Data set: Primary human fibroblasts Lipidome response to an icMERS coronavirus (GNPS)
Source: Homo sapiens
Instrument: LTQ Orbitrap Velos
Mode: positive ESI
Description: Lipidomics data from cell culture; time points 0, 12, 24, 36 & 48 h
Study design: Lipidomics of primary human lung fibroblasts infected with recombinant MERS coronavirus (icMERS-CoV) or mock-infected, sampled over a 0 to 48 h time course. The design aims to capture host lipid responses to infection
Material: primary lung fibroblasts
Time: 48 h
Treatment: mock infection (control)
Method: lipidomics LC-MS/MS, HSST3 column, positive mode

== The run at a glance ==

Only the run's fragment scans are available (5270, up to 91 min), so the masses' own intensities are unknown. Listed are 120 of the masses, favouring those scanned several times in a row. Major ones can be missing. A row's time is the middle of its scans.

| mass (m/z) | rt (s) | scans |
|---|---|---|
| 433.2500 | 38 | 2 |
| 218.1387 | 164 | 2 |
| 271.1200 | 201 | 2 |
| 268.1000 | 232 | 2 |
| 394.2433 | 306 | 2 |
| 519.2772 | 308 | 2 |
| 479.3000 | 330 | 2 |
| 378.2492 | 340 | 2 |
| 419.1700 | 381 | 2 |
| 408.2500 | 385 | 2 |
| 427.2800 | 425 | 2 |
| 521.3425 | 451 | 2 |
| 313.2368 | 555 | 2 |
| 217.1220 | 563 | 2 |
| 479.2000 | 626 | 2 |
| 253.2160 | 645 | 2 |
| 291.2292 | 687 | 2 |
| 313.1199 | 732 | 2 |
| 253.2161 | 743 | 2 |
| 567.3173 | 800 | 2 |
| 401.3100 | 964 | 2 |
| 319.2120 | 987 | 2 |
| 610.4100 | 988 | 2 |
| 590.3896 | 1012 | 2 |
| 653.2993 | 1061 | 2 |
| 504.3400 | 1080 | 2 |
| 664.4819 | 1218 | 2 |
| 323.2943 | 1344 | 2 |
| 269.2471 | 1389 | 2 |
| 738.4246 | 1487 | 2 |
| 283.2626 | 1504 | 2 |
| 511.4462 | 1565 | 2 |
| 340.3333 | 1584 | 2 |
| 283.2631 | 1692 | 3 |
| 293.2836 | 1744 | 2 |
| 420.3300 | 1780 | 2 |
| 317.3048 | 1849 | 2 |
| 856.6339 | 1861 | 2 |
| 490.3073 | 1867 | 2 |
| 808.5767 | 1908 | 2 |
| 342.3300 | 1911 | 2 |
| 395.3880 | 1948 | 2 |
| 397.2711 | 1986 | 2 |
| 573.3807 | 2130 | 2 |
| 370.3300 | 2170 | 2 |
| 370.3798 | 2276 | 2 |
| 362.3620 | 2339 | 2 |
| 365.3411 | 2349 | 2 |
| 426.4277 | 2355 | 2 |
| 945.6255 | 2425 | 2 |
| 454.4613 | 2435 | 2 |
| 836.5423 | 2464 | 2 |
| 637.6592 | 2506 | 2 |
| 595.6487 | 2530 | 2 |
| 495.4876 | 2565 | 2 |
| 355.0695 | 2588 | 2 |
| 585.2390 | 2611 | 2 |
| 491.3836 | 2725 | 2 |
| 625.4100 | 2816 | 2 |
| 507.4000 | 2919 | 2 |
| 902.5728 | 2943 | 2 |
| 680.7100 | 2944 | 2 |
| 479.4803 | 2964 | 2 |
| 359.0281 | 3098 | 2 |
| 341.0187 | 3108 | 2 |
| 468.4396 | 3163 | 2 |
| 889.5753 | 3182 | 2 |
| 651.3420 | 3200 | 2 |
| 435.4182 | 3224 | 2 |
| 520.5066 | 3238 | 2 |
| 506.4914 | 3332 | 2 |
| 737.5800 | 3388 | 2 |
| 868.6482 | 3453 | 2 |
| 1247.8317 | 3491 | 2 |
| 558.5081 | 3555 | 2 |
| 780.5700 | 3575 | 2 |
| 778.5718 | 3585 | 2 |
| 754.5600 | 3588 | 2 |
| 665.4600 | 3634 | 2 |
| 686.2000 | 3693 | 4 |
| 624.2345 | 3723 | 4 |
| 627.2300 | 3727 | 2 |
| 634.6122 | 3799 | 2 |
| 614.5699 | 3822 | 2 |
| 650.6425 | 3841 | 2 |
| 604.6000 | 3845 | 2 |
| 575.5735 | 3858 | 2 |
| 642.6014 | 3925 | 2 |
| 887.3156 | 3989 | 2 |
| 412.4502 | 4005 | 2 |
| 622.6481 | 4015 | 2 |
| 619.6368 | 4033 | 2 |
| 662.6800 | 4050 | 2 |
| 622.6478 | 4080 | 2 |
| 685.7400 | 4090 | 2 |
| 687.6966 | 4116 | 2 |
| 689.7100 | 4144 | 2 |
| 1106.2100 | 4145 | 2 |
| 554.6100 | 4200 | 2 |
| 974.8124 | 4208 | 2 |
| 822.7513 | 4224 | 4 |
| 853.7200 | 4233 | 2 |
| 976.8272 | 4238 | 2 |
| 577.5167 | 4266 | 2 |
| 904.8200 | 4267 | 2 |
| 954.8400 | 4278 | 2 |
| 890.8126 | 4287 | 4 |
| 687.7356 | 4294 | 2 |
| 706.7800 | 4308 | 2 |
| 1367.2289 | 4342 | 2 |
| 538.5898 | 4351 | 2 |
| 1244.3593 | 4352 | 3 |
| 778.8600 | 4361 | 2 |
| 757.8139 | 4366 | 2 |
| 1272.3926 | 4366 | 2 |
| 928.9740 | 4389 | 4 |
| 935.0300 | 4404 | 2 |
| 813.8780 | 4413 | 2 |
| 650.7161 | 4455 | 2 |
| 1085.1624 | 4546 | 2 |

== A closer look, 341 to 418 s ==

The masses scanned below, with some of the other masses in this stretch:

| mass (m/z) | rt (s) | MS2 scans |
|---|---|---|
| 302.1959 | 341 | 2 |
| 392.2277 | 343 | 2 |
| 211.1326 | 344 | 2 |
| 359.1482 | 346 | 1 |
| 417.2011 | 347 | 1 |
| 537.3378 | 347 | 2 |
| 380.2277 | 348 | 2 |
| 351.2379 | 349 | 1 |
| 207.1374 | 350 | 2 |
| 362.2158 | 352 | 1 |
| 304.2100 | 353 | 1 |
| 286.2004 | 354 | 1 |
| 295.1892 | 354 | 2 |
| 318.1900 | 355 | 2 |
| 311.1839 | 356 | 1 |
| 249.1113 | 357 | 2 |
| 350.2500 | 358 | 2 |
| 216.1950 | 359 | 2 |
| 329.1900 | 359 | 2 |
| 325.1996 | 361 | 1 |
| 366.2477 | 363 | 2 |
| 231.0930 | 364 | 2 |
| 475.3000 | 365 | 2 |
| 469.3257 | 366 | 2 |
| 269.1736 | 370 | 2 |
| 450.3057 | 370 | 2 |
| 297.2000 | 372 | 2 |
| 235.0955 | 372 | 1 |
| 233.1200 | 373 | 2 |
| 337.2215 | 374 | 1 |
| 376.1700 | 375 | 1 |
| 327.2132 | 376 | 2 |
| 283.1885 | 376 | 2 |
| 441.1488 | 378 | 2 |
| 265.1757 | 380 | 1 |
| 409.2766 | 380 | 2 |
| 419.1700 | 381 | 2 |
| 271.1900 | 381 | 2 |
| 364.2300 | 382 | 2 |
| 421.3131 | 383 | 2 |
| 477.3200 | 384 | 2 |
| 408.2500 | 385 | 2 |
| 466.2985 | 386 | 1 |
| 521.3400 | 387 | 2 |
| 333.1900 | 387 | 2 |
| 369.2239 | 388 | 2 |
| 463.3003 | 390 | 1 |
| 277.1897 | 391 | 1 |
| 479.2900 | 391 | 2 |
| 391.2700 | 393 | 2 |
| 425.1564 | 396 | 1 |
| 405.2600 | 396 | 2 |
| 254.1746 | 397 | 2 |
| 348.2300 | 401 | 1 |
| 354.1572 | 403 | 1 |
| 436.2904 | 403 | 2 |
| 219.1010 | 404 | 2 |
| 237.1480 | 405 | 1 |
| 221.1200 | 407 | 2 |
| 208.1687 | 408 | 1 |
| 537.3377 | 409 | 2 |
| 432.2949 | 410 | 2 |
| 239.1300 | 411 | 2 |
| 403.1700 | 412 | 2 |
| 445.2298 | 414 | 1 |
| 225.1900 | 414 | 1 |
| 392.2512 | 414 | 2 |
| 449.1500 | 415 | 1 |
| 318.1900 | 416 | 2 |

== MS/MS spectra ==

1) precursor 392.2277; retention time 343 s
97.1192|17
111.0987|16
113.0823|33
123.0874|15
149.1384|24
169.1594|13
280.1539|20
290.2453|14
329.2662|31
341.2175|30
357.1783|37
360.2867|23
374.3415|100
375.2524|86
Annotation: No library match. Formula: undetermined. Low-mass fragments fit 169.1594 C11H21O+, 149.1384 C5H17N4O+.

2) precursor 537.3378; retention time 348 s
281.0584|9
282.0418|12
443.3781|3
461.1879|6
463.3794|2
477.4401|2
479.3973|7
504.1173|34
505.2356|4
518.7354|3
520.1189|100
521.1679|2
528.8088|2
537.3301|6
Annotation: Likely siloxane background ion. This scan alone may not settle the call.

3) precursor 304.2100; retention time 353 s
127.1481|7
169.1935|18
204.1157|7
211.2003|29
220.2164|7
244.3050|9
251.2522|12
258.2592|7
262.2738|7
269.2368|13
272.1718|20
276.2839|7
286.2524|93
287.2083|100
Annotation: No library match. Formula: undetermined. Low-mass fragments fit 169.1935 C12H25+, 127.1481 C9H19+.

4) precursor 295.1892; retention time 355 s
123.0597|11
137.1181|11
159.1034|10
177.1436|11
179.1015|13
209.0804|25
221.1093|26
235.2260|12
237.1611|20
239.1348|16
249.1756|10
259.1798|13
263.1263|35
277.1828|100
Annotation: The ion is C17H27O4+. This scan alone may not settle the call. Some main peaks are unassigned, so the spectrum may be mixed.

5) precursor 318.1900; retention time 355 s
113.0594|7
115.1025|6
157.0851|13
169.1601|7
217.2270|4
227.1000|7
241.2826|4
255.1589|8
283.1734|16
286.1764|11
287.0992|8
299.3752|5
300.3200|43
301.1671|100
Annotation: The ion is C15H28NO6+. This scan alone may not settle the call.

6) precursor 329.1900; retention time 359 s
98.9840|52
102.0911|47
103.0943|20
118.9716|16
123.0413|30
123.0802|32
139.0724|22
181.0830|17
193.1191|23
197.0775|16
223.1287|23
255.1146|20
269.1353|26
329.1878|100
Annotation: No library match. Formula: undetermined.

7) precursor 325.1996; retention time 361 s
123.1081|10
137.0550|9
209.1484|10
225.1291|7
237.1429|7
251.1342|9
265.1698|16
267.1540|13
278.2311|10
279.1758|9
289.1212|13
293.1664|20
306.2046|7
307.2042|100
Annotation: Tentative composition C18H29O5+. This scan alone may not settle the call. Some main peaks are unassigned, so the spectrum may be mixed.

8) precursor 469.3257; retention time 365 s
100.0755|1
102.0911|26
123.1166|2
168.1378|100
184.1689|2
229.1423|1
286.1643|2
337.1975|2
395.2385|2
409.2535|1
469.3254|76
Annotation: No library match. Candidate ion formulas, none certain: C25H45N2O6+ 0.37.

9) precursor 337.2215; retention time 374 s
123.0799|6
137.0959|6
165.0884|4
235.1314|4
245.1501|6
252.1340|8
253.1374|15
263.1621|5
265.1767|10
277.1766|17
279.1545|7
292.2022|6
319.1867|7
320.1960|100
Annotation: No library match. Candidate ion formulas, none certain: C17H29N4O3+ 0.81. Top candidate: [M+H]+ of C17H28N4O3. Under C17H29N4O3+: assigned ions: 320.1960 C17H26N3O3+, 292.2022 C16H26N3O2+, 252.1340 C12H18N3O3+, 137.0959 C9H13O+, 123.0799 C8H11O+. Precursor loses NH3 to 320.1960.

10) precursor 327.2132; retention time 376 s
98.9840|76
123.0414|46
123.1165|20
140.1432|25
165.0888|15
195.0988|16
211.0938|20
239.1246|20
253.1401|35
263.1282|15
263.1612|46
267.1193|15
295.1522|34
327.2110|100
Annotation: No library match. Formula: undetermined. Low-mass fragments fit 140.1432 C9H18N+, 123.1165 C9H15+.

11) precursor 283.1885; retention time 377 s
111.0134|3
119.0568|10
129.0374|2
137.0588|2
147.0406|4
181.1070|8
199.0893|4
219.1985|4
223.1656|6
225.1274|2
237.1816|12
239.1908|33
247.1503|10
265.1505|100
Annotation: Tentative composition C16H27O4+. This scan alone may not settle the call. Some main peaks are unassigned, so the spectrum may be mixed.

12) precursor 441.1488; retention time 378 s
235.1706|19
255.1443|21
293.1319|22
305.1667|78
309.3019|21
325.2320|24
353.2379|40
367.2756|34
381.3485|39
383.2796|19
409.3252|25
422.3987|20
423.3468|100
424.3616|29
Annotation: The ion is C22H26NaO8+. This scan alone may not settle the call.

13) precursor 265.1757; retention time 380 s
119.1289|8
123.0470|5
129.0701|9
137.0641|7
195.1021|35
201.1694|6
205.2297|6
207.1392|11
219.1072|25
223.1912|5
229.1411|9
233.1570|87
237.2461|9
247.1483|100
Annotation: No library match. Formula: undetermined. Low-mass fragments fit 119.1289 C4H15N4+.

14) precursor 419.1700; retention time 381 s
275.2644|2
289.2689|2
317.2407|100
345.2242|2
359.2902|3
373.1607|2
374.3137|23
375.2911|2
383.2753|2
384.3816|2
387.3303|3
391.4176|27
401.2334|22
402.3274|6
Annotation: Tentative composition C22H27O8+. This ion alone may not settle the call. Some main peaks are unassigned, so the spectrum may be mixed.

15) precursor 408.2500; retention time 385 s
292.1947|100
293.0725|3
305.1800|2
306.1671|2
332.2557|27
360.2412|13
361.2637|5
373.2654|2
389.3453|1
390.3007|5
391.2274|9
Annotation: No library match. Candidate ion formulas, none certain: C21H34N3O5+ 0.13.

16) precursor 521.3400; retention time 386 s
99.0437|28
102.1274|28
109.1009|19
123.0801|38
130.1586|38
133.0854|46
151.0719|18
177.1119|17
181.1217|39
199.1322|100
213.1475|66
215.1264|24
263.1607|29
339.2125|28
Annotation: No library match. Formula: undetermined. Low-mass fragments fit 130.1586 C8H20N+, 109.1009 C8H13+, 102.1274 C6H16N+.

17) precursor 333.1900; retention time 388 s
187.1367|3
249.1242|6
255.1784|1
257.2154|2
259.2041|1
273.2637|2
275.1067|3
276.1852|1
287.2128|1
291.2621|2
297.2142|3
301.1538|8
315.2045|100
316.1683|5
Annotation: The ion is C17H25N4O3+. This scan alone may not settle the call. Some main peaks are unassigned, so the spectrum may be mixed.

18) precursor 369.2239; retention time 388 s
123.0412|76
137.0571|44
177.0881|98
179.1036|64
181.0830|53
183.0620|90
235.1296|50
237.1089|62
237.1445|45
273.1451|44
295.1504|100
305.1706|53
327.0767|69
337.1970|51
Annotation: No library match. Formula: undetermined. Precursor loses CH4O to 337.1970.

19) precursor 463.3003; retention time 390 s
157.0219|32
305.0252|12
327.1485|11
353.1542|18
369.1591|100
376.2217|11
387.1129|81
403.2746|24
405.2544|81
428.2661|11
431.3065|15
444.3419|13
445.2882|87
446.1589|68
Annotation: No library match. Formula: undetermined. Precursor loses H2O to 445.2882.

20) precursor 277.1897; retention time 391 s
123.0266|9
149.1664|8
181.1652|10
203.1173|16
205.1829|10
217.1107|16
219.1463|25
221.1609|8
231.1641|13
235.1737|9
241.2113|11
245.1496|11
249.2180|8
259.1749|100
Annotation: Tentative composition C16H25N2O2+.

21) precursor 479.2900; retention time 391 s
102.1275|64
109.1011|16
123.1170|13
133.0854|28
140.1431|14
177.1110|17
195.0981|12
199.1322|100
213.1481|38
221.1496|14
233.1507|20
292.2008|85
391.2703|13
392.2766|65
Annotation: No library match. Candidate ion formulas, none certain: C29H39N2O4+ 0.37. Low-mass fragments fit 140.1431 C9H18N+, 123.1170 C9H15+, 109.1011 C8H13+, 102.1275 C6H16N+.

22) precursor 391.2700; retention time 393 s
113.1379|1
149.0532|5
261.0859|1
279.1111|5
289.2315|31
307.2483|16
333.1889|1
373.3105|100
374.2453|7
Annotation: The ion is C21H35N4O3+. This scan alone may not settle the call. Some main peaks are unassigned, so the spectrum may be mixed.

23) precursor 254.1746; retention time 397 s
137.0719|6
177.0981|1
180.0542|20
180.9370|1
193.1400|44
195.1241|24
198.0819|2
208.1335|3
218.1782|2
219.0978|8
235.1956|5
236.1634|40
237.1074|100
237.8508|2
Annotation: Tentative composition C14H24NO3+. This ion alone may not settle the call. Some main peaks are unassigned, so the spectrum may be mixed.

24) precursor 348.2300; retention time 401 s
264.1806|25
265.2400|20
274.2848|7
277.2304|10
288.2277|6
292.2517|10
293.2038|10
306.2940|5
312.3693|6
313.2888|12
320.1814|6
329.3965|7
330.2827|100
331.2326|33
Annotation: Tentative composition C19H30N3O3+. This scan alone may not settle the call.

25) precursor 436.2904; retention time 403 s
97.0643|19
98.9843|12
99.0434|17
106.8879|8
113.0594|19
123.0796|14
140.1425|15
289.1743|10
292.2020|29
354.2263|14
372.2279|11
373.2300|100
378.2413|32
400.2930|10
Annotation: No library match. Formula: undetermined. Low-mass fragments fit 140.1425 C9H18N+.

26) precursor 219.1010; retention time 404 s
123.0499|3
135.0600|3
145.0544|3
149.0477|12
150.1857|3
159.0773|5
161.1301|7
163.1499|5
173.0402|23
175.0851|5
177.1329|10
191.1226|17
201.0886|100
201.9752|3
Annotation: Tentative composition C13H15O3+.

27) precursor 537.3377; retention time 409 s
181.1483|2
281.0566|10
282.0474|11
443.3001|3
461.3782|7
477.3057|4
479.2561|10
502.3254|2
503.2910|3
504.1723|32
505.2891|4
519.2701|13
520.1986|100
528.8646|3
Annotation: Likely siloxane background ion. This scan alone may not settle the call.

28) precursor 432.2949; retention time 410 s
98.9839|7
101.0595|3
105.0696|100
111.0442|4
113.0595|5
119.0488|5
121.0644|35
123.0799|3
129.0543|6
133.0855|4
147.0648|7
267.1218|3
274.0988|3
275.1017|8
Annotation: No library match. Candidate ion formulas, none certain: C22H42NO7+ 0.32. Low-mass fragments fit 105.0696 C8H9+.

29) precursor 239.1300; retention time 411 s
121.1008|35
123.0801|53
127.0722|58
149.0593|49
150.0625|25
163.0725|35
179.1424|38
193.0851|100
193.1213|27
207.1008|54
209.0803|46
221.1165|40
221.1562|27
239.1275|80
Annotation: C13H19O4+; most likely C13H18O4 as [M+H]+. No structure assigned.
Peak assignments: 121.1008 C9H13+ | 123.0801 C8H11O+ | 149.0593 C9H9O2+ (C4H10O2 lost) | 193.0851 C11H13O3+ (C2H6O lost) | 193.1213 C12H17O2+ (CH2O2 lost) | 207.1008 C12H15O3+ (CH4O lost) | 209.0803 C11H13O4+ (C2H6 lost) | 221.1165 C13H17O3+ (H2O lost) | 239.1275 precursor

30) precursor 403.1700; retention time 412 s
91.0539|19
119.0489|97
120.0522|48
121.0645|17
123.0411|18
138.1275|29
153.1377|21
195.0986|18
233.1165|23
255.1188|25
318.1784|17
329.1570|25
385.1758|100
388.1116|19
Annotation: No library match. Formula: undetermined. Low-mass fragments fit 138.1275 C9H16N+, 91.0539 C7H7+. Commonly read as 91.0539 (benzyl or tropylium), though other structures fit.

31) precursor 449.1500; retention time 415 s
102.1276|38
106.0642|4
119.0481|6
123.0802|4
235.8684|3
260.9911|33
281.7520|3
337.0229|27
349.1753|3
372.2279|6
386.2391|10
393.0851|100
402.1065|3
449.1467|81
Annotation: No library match. Formula: undetermined. Precursor loses C4H8 to 393.0851. Low-mass fragments fit 102.1276 C6H16N+.

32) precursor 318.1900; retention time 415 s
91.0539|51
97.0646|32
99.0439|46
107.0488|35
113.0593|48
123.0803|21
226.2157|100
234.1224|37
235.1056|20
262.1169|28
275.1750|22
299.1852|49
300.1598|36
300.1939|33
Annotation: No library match. Formula: undetermined. Low-mass fragments fit 91.0539 C7H7+. Commonly read as 91.0539 (benzyl or tropylium), though other structures fit.

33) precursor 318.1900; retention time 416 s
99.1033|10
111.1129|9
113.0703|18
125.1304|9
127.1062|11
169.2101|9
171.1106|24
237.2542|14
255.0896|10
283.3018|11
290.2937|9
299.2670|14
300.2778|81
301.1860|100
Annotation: Tentative composition C15H28NO6+. This scan alone may not settle the call.

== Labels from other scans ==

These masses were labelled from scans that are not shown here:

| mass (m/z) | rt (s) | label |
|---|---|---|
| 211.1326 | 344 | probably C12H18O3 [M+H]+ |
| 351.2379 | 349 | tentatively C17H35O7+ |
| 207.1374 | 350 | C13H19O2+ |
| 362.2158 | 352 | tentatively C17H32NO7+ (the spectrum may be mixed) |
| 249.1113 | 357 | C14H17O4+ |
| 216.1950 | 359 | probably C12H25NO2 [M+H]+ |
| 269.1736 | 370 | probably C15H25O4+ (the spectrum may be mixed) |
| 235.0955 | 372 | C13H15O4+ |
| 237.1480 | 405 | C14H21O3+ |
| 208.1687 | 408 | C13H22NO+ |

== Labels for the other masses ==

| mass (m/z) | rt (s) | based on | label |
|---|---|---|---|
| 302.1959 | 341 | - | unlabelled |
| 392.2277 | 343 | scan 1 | unlabelled |
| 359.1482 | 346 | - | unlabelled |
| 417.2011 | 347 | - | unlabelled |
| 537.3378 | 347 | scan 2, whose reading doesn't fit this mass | unlabelled |
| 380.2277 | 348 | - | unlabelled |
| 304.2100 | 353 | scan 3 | unlabelled |
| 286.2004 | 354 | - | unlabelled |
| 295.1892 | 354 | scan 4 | probably C17H27O4+ (the spectrum may be mixed) |
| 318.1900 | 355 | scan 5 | probably C15H28NO6+ |
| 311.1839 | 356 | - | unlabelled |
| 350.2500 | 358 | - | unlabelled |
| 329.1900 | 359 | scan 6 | unlabelled |
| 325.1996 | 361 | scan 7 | tentatively C18H29O5+ (the spectrum may be mixed) |
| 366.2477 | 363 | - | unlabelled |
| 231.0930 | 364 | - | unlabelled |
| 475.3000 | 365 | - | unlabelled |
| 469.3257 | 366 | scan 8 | unlabelled |
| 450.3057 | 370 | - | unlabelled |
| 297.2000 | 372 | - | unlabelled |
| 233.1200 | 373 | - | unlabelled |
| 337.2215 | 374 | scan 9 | unlabelled |
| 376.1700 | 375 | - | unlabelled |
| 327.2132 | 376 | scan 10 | unlabelled |
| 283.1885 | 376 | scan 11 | tentatively C16H27O4+ (the spectrum may be mixed) |
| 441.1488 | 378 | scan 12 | probably C22H26NaO8+ |
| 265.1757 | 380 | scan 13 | unlabelled |
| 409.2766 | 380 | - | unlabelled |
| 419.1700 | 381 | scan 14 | tentatively C22H27O8+ (the spectrum may be mixed) |
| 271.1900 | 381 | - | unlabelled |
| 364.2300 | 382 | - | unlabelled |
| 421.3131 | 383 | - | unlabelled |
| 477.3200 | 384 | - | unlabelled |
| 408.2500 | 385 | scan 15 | unlabelled |
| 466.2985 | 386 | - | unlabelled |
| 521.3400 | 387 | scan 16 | unlabelled |
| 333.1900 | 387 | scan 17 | probably C17H25N4O3+ (the spectrum may be mixed) |
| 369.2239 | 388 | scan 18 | unlabelled |
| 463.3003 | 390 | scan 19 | unlabelled |
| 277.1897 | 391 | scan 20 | tentatively C16H25N2O2+ |
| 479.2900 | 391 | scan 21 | unlabelled |
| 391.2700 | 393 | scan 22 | probably C21H35N4O3+ (the spectrum may be mixed) |
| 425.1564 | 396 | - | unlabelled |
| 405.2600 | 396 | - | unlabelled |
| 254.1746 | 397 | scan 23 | tentatively C14H24NO3+ (the spectrum may be mixed) |
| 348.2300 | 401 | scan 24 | tentatively C19H30N3O3+ |
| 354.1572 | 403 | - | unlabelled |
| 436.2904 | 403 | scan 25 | unlabelled |
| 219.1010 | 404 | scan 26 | tentatively C13H15O3+ |
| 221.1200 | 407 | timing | probably [M+H-H2O]+ of the molecule that gives 239.1300 (C13H18O4) |
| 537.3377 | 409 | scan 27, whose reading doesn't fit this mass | unlabelled |
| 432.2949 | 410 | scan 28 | unlabelled |
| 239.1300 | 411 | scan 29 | probably C13H18O4 [M+H]+ |
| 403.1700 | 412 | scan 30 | unlabelled |
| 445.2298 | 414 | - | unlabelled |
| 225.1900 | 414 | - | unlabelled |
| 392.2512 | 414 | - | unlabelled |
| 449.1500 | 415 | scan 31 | unlabelled |
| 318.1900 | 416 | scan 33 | tentatively C15H28NO6+ |

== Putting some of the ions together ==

- At 411 s, 2 masses probably come from one molecule, C13H18O4: 239.1300 [M+H]+ and 221.1200 [M+H-H2O]+.